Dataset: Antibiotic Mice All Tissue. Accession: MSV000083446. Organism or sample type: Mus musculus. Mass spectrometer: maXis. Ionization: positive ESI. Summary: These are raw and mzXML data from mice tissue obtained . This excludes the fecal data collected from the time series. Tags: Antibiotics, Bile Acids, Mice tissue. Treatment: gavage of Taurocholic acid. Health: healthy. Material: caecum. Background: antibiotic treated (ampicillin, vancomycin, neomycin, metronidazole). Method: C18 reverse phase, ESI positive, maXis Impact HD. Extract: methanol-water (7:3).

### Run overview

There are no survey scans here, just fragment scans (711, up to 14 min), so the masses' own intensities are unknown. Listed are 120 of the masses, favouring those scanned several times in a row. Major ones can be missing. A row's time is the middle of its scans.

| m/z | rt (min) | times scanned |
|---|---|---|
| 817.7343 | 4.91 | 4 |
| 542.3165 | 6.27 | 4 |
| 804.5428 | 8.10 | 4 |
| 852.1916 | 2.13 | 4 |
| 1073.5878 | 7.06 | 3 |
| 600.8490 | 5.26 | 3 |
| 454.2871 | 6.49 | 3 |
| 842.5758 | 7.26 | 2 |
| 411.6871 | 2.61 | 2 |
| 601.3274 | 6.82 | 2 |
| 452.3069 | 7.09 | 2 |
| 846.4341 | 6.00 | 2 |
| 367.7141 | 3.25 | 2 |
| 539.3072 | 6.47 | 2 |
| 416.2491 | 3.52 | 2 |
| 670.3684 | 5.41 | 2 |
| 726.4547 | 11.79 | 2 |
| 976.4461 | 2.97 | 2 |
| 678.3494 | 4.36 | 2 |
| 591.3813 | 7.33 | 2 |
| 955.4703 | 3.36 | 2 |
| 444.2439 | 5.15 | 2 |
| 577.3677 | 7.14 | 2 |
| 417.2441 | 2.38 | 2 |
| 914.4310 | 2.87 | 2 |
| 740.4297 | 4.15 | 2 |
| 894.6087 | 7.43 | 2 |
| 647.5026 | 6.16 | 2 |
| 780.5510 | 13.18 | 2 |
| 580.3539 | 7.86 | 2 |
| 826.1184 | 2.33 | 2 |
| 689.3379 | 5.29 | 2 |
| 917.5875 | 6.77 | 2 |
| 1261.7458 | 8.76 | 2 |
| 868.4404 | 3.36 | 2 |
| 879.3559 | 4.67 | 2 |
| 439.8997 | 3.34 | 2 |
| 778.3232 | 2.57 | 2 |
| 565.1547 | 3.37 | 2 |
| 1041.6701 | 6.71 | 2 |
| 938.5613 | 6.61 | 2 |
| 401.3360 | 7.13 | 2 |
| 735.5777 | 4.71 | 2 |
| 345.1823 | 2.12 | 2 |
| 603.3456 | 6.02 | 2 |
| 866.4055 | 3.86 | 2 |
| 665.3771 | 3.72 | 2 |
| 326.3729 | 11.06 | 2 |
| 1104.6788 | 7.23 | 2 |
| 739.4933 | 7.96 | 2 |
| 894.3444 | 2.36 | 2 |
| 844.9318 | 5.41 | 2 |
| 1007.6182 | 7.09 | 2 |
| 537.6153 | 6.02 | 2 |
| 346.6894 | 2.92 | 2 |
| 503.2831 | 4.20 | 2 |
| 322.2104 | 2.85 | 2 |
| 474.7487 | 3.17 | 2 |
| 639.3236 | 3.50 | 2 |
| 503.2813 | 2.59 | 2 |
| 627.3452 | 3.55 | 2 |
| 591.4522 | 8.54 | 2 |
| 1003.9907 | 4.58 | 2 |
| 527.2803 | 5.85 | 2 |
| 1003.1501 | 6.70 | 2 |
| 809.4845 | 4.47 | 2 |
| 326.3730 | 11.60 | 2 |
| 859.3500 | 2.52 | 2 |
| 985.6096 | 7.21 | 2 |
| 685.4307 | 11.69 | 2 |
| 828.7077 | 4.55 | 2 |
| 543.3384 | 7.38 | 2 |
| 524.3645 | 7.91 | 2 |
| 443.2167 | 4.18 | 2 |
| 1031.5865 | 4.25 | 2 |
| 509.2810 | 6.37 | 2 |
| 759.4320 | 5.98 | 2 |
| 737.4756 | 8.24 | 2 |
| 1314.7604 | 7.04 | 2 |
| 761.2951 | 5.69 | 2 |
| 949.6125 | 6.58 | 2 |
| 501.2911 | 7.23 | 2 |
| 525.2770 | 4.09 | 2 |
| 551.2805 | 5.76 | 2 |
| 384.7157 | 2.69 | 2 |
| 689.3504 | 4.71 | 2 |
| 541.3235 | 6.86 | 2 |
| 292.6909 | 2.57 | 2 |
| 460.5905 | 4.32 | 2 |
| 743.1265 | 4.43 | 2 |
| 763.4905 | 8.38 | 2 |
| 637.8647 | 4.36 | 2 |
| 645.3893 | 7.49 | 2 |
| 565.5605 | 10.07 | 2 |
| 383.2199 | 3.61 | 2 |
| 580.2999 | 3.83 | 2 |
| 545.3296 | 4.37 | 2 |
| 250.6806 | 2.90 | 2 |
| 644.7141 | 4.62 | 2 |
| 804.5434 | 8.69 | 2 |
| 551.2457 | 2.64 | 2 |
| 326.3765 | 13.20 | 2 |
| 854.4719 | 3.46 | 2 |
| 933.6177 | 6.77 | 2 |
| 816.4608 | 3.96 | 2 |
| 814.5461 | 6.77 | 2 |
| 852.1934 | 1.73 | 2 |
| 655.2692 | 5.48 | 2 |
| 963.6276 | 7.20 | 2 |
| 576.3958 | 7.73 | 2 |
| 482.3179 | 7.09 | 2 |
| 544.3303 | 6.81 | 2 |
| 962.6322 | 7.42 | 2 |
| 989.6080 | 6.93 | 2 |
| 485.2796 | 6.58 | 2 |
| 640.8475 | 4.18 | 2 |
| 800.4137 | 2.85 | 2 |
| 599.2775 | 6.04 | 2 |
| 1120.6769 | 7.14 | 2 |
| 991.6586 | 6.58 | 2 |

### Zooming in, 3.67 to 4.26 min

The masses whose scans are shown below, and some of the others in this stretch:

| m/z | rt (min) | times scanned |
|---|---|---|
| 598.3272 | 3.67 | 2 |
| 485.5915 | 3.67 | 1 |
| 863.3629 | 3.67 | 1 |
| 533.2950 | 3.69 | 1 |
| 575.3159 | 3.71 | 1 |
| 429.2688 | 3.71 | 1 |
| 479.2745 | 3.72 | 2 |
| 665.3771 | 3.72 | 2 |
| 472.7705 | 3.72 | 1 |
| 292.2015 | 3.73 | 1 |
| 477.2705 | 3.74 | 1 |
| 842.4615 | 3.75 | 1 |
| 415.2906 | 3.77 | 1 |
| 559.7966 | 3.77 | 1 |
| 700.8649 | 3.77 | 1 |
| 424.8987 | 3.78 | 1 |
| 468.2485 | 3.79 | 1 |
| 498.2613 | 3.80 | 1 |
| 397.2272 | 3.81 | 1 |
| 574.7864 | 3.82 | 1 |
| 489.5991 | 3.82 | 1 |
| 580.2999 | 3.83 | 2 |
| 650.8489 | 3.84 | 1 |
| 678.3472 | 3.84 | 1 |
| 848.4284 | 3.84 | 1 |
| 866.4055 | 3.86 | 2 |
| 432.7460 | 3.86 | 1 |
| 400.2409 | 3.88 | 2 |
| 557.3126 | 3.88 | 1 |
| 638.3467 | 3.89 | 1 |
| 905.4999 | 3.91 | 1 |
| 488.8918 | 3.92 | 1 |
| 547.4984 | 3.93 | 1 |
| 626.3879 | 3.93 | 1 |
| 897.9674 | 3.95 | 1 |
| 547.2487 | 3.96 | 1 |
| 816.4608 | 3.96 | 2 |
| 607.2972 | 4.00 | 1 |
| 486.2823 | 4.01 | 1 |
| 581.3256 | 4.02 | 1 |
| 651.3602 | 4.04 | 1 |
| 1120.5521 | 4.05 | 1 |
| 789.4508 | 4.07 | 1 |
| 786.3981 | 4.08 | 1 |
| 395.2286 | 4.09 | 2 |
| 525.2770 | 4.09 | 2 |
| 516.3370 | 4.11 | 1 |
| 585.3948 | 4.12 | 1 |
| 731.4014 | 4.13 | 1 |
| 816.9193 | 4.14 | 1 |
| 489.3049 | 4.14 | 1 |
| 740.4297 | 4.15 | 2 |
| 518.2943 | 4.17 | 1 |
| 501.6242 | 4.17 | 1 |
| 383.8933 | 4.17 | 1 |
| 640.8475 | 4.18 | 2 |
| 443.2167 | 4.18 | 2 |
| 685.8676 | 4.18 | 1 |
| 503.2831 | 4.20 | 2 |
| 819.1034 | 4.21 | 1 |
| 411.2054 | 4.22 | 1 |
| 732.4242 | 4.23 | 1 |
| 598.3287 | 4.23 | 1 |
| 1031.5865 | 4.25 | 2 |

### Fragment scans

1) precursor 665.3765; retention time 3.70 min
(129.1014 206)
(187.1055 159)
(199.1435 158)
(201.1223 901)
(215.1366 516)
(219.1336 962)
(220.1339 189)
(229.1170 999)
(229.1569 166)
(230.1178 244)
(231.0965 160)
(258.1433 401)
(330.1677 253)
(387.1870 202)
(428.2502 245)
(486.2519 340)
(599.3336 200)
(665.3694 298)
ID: No annotation.

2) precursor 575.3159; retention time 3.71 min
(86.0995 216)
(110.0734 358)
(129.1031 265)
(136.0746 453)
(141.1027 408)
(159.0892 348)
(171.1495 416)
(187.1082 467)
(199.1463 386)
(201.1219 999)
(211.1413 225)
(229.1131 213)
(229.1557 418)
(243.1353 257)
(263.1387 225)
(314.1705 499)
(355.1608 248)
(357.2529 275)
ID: Low-mass fragments fit 171.1495 C9H19N2O+, 141.1027 C7H13N2O+, 129.1031 C6H13N2O+.

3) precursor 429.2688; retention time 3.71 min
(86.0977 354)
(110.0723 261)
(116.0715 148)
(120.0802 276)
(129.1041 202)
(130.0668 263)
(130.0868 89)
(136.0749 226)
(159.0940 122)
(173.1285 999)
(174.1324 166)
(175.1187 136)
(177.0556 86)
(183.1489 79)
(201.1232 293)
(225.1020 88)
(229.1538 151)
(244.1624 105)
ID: Ion formula probably C20H37N4O6+. A better scan would help confirm this.
Peak formulas, by exact mass:
  116.0715 C5H10NO2+
  130.0868 C6H12NO2+
  136.0749 C8H10NO+
  173.1285 C8H17N2O2+
  175.1187 C6H15N4O2+
  177.0556 C10H9O3+
  183.1489 C10H19N2O+
  201.1232 C9H17N2O3+
  225.1020 C14H13N2O+
  229.1538 C11H21N2O3+

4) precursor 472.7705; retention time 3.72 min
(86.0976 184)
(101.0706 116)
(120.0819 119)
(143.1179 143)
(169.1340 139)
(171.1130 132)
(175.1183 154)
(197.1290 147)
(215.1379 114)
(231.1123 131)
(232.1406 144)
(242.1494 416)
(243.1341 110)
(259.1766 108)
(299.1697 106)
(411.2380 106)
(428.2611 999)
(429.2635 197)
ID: Low-mass fragments fit 169.1340 C9H17N2O+, 101.0706 C4H9N2O+.

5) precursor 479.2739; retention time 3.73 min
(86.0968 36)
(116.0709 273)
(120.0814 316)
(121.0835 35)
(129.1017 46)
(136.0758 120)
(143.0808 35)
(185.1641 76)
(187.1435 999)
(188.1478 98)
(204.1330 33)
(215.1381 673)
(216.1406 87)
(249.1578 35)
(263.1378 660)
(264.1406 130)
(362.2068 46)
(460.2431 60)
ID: Ion formula probably C25H39N2O7+.
Peak formulas, by exact mass:
  116.0709 C5H10NO2+
  129.1017 C6H13N2O+
  136.0758 C8H10NO+
  185.1641 C10H21N2O+
  187.1435 C9H19N2O2+
  215.1381 C10H19N2O3+
  263.1378 C14H19N2O3+

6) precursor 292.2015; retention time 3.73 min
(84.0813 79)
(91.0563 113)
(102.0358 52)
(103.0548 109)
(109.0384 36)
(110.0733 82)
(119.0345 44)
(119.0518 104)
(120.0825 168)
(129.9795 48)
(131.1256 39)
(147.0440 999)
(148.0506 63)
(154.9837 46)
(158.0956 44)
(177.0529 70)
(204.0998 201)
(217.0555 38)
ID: Ion formula probably C16H26N3O2+.
Structure candidates for C16H25N3O2 [M+H]+, most likely first:
  p-Coumaroyl spermidine, NCCCNCCCCNC(=O)C=Cc1ccc(O)cc1 17%
  NCCCCNCCCNC(=O)C=Cc1ccc(O)cc1 (in silico) 9%
  NCCCCNCCCNC(=O)C=Cc1cccc(O)c1 (in silico) 3%
  other 71%
Peak formulas, by exact mass:
  84.0813 C5H10N+
  103.0548 C8H7+
  147.0440 C9H7O2+
  148.0506 C7H6N3O+
  158.0956 C11H12N+

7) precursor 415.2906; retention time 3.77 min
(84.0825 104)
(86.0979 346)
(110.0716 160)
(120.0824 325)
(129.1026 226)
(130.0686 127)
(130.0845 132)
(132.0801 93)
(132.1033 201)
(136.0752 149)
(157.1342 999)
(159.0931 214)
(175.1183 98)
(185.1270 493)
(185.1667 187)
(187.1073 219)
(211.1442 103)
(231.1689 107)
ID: Likely formula C20H38N4O5 ([M+H]+, ion C20H39N4O5+). Likely class: Polypeptides. A better scan would help confirm this.
Peak formulas, by exact mass:
  110.0716 C5H8N3+
  129.1026 C6H13N2O+
  132.0801 C9H10N+
  136.0752 C8H10NO+
  157.1342 C8H17N2O+
  175.1183 C6H15N4O2+
  185.1270 C9H17N2O2+
  187.1073 C8H15N2O3+
  211.1442 C11H19N2O2+
  231.1689 C11H23N2O3+

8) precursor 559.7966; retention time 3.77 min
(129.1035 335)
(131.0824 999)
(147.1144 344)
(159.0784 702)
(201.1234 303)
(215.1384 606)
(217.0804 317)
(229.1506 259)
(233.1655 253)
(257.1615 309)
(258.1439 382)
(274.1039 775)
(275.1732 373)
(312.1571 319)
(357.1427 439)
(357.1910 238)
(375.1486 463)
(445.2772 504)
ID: No annotation.

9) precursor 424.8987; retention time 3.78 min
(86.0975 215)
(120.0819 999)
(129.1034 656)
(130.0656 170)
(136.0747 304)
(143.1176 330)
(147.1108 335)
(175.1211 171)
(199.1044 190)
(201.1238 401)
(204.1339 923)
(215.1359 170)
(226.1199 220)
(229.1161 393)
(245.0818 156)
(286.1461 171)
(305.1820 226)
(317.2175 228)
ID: Low-mass fragments fit 130.0656 C9H8N+, 86.0975 C5H12N+. Often a marker: 130.0656 (indole methylene), 86.0975 (leucine or isoleucine immonium); isomers are possible.

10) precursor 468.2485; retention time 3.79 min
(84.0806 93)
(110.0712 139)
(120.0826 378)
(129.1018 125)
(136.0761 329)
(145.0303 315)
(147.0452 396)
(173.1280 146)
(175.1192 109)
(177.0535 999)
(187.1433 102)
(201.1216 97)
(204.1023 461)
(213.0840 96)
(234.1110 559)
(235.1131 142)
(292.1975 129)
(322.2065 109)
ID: [M+H]+ of C26H33N3O5; a weak lead is COc1cc(C=CC(=O)NCCCCNCCCNC(=O)C=Cc2ccc(O)cc2)ccc1O or something close to it.
Structure candidates for C26H33N3O5 [M+H]+, most likely first:
  COc1cc(C=CC(=O)NCCCCNCCCNC(=O)C=Cc2ccc(O)cc2)ccc1O 6%
  COc1cc(C=CC(=O)NCCCNCCCCNC(=O)C=Cc2ccc(O)cc2)ccc1O 5%
  COc1cc(C=CC(=O)N(CCCCN)CCCNC(=O)C=Cc2ccc(O)cc2)ccc1O 4%
  COc1cc(C=CC(=O)N(CCCN)CCCCNC(=O)C=Cc2ccc(O)cc2)ccc1O 4%
  COc1cc(C=CC(=O)NCCCN(CCCCN)C(=O)C=Cc2ccc(O)cc2)ccc1O 3%
  other 78%
Peak formulas, by exact mass:
  84.0806 C5H10N+
  110.0712 C5H8N3+
  129.1018 C6H13N2O+
  136.0761 C8H10NO+
  173.1280 C8H17N2O2+
  177.0535 C10H9O3+
  187.1433 C9H19N2O2+
  201.1216 C9H17N2O3+
  204.1023 C12H14NO2+
  234.1110 C13H16NO3+

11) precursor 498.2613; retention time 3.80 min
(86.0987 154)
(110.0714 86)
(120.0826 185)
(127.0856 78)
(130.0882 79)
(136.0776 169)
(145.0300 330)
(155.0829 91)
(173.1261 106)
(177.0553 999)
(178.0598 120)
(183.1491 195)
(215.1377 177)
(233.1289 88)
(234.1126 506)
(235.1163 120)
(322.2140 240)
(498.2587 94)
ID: [M+H]+ of C27H35N3O6; best candidate, uncertain: Di-feruloyl-spermidine, COc1cc(C=CC(=O)NCCCCNCCCNC(=O)C=Cc2ccc(O)c(OC)c2)ccc1O.
Structure candidates for C27H35N3O6 [M+H]+, most likely first:
  Di-feruloyl-spermidine, COc1cc(C=CC(=O)NCCCCNCCCNC(=O)C=Cc2ccc(O)c(OC)c2)ccc1O 55%
  COc1cc(C=CC(=O)NCCCN(CCCCN)C(=O)C=Cc2ccc(O)c(OC)c2)ccc1O 14%
  COc1cc(C=CC(=O)N(CCCCNCCCN)C(=O)C=Cc2ccc(O)c(OC)c2)ccc1O 5%
  COc1cc(C=CC(=O)NCCCCN(CCCN)C(=O)C=Cc2ccc(O)c(OC)c2)ccc1O 5%
  other 21%
Peak formulas, by exact mass:
  110.0714 C5H8N3+
  127.0856 C6H11N2O+
  177.0553 C10H9O3+
  183.1491 C10H19N2O+
  215.1377 C10H19N2O3+
  233.1289 C13H17N2O2+
  234.1126 C13H16NO3+
  498.2587 C27H36N3O6+ (precursor)

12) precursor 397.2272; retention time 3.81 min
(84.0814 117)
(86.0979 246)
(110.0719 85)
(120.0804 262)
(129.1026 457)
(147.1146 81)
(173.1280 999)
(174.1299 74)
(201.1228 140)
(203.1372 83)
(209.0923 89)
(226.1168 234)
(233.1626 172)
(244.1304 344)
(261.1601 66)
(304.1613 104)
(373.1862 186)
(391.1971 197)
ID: Low-mass fragments fit 129.1026 C6H13N2O+, 84.0814 C5H10N+.

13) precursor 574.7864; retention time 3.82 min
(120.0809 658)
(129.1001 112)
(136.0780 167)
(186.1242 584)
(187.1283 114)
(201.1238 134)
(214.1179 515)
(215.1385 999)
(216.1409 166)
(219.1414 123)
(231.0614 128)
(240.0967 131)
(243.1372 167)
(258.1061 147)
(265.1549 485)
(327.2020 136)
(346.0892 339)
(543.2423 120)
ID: No annotation.

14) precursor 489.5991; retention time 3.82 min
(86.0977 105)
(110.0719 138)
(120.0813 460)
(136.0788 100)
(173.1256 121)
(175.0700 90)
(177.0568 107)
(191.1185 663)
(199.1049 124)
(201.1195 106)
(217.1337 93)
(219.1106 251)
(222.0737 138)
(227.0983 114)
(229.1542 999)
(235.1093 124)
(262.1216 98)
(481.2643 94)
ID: No confident match or formula.

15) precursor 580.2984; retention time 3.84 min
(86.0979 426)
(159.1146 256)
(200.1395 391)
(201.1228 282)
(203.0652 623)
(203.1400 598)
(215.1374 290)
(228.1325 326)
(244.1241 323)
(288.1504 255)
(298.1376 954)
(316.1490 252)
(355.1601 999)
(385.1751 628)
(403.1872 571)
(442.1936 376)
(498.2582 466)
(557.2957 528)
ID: No annotation.

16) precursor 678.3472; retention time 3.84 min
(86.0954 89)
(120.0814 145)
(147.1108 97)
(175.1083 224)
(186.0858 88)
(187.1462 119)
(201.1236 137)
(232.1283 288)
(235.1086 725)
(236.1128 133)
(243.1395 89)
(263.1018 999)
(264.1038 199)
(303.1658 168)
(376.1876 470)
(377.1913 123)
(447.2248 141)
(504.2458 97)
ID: Low-mass fragments fit 86.0954 C5H12N+.

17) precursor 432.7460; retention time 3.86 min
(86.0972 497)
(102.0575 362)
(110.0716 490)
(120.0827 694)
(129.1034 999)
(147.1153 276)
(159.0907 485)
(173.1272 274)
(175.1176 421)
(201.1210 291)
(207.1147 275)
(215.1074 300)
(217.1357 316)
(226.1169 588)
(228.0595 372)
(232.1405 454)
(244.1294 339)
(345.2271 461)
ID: Low-mass fragments fit 86.0972 C5H12N+. Often a marker: 86.0972 (leucine or isoleucine immonium); isomers are possible.

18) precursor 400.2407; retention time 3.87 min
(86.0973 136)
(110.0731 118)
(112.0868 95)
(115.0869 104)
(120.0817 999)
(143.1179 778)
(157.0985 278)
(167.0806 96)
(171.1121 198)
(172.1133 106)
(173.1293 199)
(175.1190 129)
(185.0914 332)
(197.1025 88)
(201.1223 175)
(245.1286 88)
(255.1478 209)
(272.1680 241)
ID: Low-mass fragments fit 115.0869 C5H11N2O+, 86.0973 C5H12N+.

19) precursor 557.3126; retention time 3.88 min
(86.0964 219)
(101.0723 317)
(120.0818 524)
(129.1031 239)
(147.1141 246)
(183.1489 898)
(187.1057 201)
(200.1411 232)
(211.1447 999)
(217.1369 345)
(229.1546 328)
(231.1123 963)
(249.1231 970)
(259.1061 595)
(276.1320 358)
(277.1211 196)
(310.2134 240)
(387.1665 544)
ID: Low-mass fragments fit 129.1031 C6H13N2O+, 86.0964 C5H12N+. Often a marker: 86.0964 (leucine or isoleucine immonium); isomers are possible.

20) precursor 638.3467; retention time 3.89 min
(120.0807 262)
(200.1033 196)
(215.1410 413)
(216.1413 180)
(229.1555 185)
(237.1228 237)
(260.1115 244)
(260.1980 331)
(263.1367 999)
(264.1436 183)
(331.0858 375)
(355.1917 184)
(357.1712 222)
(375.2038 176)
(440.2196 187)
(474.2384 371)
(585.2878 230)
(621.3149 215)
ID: No annotation.

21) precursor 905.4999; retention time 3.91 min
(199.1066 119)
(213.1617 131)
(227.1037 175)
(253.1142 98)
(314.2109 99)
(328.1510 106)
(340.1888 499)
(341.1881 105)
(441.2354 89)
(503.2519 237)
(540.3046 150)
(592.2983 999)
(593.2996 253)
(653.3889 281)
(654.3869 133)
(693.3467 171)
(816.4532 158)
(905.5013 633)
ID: Ion formula probably C43H69N8O13+.
Peak formulas, by exact mass:
  199.1066 C9H15N2O3+
  213.1617 C16H21+
  314.2109 C20H28NO2+
  816.4532 C40H62N7O11+ loss of C3H7NO2
  905.5013 C43H69N8O13+ (precursor)

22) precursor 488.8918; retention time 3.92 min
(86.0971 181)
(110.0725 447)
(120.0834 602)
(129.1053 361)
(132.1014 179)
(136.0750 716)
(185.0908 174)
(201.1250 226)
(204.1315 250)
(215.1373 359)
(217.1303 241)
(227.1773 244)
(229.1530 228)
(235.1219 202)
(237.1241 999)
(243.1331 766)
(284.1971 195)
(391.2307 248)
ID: Low-mass fragments fit 86.0971 C5H12N+. Often a marker: 86.0971 (leucine or isoleucine immonium); isomers are possible.

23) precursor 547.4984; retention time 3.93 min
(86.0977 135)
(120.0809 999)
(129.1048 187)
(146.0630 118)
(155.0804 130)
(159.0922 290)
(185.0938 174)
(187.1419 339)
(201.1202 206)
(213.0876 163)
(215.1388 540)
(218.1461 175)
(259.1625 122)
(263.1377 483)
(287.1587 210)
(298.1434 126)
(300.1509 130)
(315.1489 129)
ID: Unassigned.

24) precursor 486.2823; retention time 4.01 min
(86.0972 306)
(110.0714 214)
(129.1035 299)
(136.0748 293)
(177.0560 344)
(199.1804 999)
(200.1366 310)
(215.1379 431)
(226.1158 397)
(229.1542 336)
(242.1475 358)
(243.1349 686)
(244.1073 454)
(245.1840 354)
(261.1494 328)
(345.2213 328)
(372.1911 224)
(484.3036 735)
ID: Low-mass fragments fit 86.0972 C5H12N+. Often a marker: 86.0972 (leucine or isoleucine immonium); isomers are possible.

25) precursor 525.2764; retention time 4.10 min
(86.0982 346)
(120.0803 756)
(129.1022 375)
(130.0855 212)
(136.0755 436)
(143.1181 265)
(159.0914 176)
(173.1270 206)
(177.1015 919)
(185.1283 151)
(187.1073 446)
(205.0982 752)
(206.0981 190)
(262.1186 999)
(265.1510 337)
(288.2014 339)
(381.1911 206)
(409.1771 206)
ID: Unknown.

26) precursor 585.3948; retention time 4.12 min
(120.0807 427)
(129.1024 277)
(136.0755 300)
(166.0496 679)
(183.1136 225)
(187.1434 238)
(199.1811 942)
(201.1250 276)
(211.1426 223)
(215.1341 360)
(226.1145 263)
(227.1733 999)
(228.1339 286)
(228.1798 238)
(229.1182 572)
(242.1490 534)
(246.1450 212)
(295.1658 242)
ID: No confident match or formula.

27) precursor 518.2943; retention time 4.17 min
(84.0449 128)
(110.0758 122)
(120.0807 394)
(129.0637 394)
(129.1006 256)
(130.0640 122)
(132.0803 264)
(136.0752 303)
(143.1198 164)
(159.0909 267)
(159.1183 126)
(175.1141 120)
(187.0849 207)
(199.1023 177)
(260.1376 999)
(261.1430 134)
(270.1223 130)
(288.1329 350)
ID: Likely formula C26H39N5O6 ([M+H]+, ion C26H40N5O6+). A better scan would help confirm this.
Peak formulas, by exact mass:
  84.0449 C4H6NO+
  130.0640 C9H8N+
  132.0803 C9H10N+
  136.0752 C8H10NO+
  159.0909 C10H11N2+
  199.1023 C4H15N4O5+
  260.1376 C14H18N3O2+
  270.1223 C15H16N3O2+
  288.1329 C15H18N3O3+

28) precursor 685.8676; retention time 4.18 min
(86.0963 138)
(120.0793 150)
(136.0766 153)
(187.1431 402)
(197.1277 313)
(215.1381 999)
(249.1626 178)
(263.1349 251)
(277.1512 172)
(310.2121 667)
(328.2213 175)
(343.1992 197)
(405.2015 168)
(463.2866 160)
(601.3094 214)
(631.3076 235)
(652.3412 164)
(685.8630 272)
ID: Low-mass fragments fit 136.0766 C8H10NO+, 86.0963 C5H12N+. Often a marker: 136.0766 (tyrosine immonium); isomers are possible.

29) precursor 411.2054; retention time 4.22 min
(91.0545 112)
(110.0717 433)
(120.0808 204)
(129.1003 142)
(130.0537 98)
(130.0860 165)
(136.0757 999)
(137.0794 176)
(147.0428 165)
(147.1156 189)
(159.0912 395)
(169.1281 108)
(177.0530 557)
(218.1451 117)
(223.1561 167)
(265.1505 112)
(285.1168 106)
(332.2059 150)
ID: Low-mass fragments fit 159.0912 C10H11N2+, 91.0545 C7H7+. Often a marker: 159.0912 (tryptophan immonium); isomers are possible.

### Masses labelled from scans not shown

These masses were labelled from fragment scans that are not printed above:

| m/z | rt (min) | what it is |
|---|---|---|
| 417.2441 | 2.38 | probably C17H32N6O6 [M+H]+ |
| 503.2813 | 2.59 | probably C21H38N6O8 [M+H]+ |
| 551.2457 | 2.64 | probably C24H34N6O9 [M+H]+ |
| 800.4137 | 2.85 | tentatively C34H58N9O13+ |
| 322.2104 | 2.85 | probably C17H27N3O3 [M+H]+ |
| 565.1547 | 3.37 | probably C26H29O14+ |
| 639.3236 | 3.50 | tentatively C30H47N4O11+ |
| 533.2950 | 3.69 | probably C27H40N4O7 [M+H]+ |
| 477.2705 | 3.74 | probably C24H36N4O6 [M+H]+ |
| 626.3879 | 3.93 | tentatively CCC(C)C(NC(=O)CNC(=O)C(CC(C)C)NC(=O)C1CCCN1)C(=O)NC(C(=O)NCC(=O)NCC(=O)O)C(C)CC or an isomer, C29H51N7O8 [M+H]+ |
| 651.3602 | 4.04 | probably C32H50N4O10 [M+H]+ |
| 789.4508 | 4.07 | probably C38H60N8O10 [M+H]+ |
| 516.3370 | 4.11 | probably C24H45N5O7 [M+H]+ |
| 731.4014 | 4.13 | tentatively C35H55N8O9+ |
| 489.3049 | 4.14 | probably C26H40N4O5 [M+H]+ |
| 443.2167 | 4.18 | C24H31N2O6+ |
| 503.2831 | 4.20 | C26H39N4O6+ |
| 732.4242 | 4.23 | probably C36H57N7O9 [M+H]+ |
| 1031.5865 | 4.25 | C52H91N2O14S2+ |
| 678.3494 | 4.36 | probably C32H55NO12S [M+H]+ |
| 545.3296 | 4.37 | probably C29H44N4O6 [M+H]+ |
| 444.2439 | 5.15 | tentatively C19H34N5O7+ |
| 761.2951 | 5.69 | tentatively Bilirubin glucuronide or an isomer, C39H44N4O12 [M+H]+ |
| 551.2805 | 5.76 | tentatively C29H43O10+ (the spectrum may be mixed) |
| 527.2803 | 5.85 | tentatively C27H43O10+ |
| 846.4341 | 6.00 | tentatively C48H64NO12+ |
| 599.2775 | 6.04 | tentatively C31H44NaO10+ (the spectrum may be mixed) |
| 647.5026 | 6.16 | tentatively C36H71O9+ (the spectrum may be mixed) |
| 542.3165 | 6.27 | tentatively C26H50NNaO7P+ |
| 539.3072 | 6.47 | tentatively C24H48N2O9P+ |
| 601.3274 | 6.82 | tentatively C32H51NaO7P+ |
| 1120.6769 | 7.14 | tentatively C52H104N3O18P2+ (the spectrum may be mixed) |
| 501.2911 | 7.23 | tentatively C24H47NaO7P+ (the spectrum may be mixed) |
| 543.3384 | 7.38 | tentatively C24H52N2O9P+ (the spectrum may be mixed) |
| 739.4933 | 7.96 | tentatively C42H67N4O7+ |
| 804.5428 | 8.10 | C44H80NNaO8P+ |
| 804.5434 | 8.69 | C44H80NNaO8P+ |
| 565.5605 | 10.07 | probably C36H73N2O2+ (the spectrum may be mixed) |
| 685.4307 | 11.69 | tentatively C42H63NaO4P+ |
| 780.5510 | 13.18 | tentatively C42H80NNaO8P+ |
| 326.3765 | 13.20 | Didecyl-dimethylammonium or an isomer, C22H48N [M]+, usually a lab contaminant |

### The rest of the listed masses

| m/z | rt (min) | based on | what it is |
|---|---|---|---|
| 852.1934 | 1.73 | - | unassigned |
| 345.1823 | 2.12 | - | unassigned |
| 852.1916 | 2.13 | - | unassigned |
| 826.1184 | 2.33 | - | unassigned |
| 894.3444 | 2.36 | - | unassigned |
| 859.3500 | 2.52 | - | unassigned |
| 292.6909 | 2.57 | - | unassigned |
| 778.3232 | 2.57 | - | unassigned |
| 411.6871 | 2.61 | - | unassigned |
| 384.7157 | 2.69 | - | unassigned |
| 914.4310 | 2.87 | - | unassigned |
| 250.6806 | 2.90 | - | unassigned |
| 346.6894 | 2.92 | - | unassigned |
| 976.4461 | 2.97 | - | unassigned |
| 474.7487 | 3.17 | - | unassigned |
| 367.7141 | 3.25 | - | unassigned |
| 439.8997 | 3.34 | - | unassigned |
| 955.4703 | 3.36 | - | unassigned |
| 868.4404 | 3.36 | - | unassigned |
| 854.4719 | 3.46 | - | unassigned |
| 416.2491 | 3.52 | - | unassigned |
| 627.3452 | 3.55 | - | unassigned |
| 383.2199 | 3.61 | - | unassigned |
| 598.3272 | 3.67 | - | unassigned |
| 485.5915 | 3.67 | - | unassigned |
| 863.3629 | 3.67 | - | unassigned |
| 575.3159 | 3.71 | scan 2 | unassigned |
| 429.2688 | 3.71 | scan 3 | tentatively C20H37N4O6+ |
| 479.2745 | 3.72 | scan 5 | tentatively C25H39N2O7+ |
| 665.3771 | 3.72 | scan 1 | unassigned |
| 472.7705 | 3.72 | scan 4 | unassigned |
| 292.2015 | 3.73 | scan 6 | tentatively C16H26N3O2+ |
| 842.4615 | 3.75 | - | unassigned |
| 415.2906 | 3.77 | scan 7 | probably C20H38N4O5 [M+H]+ |
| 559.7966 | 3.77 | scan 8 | unassigned |
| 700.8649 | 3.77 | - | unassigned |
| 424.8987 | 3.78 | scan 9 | unassigned |
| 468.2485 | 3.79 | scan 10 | tentatively COc1cc(C=CC(=O)NCCCCNCCCNC(=O)C=Cc2ccc(O)cc2)ccc1O or an isomer, C26H33N3O5 [M+H]+ |
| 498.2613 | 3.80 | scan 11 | tentatively Di-feruloyl-spermidine, C27H35N3O6 [M+H]+ |
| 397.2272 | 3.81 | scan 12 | unassigned |
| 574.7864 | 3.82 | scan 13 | unassigned |
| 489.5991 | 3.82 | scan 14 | unassigned |
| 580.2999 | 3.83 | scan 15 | unassigned |
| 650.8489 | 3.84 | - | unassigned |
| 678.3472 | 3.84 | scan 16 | unassigned |
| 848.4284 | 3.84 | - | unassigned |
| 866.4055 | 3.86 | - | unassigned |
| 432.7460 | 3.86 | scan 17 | unassigned |
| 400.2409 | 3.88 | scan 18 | unassigned |
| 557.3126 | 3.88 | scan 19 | unassigned |
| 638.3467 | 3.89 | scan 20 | unassigned |
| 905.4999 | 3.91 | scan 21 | tentatively C43H69N8O13+ |
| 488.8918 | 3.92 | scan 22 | unassigned |
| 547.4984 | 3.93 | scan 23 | unassigned |
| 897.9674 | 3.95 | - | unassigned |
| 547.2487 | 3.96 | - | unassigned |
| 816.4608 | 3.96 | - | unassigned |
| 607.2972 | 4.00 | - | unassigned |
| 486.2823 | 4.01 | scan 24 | unassigned |
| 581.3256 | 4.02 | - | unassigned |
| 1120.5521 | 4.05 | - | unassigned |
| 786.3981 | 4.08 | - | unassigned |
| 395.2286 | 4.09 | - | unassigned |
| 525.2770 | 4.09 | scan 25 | unassigned |
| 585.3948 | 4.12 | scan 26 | unassigned |
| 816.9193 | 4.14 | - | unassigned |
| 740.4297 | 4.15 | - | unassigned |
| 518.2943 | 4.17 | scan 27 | probably C26H39N5O6 [M+H]+ |
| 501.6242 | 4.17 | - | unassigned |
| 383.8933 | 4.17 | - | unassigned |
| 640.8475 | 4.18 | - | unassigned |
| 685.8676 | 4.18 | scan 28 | unassigned |
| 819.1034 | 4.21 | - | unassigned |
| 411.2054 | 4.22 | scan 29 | unassigned |
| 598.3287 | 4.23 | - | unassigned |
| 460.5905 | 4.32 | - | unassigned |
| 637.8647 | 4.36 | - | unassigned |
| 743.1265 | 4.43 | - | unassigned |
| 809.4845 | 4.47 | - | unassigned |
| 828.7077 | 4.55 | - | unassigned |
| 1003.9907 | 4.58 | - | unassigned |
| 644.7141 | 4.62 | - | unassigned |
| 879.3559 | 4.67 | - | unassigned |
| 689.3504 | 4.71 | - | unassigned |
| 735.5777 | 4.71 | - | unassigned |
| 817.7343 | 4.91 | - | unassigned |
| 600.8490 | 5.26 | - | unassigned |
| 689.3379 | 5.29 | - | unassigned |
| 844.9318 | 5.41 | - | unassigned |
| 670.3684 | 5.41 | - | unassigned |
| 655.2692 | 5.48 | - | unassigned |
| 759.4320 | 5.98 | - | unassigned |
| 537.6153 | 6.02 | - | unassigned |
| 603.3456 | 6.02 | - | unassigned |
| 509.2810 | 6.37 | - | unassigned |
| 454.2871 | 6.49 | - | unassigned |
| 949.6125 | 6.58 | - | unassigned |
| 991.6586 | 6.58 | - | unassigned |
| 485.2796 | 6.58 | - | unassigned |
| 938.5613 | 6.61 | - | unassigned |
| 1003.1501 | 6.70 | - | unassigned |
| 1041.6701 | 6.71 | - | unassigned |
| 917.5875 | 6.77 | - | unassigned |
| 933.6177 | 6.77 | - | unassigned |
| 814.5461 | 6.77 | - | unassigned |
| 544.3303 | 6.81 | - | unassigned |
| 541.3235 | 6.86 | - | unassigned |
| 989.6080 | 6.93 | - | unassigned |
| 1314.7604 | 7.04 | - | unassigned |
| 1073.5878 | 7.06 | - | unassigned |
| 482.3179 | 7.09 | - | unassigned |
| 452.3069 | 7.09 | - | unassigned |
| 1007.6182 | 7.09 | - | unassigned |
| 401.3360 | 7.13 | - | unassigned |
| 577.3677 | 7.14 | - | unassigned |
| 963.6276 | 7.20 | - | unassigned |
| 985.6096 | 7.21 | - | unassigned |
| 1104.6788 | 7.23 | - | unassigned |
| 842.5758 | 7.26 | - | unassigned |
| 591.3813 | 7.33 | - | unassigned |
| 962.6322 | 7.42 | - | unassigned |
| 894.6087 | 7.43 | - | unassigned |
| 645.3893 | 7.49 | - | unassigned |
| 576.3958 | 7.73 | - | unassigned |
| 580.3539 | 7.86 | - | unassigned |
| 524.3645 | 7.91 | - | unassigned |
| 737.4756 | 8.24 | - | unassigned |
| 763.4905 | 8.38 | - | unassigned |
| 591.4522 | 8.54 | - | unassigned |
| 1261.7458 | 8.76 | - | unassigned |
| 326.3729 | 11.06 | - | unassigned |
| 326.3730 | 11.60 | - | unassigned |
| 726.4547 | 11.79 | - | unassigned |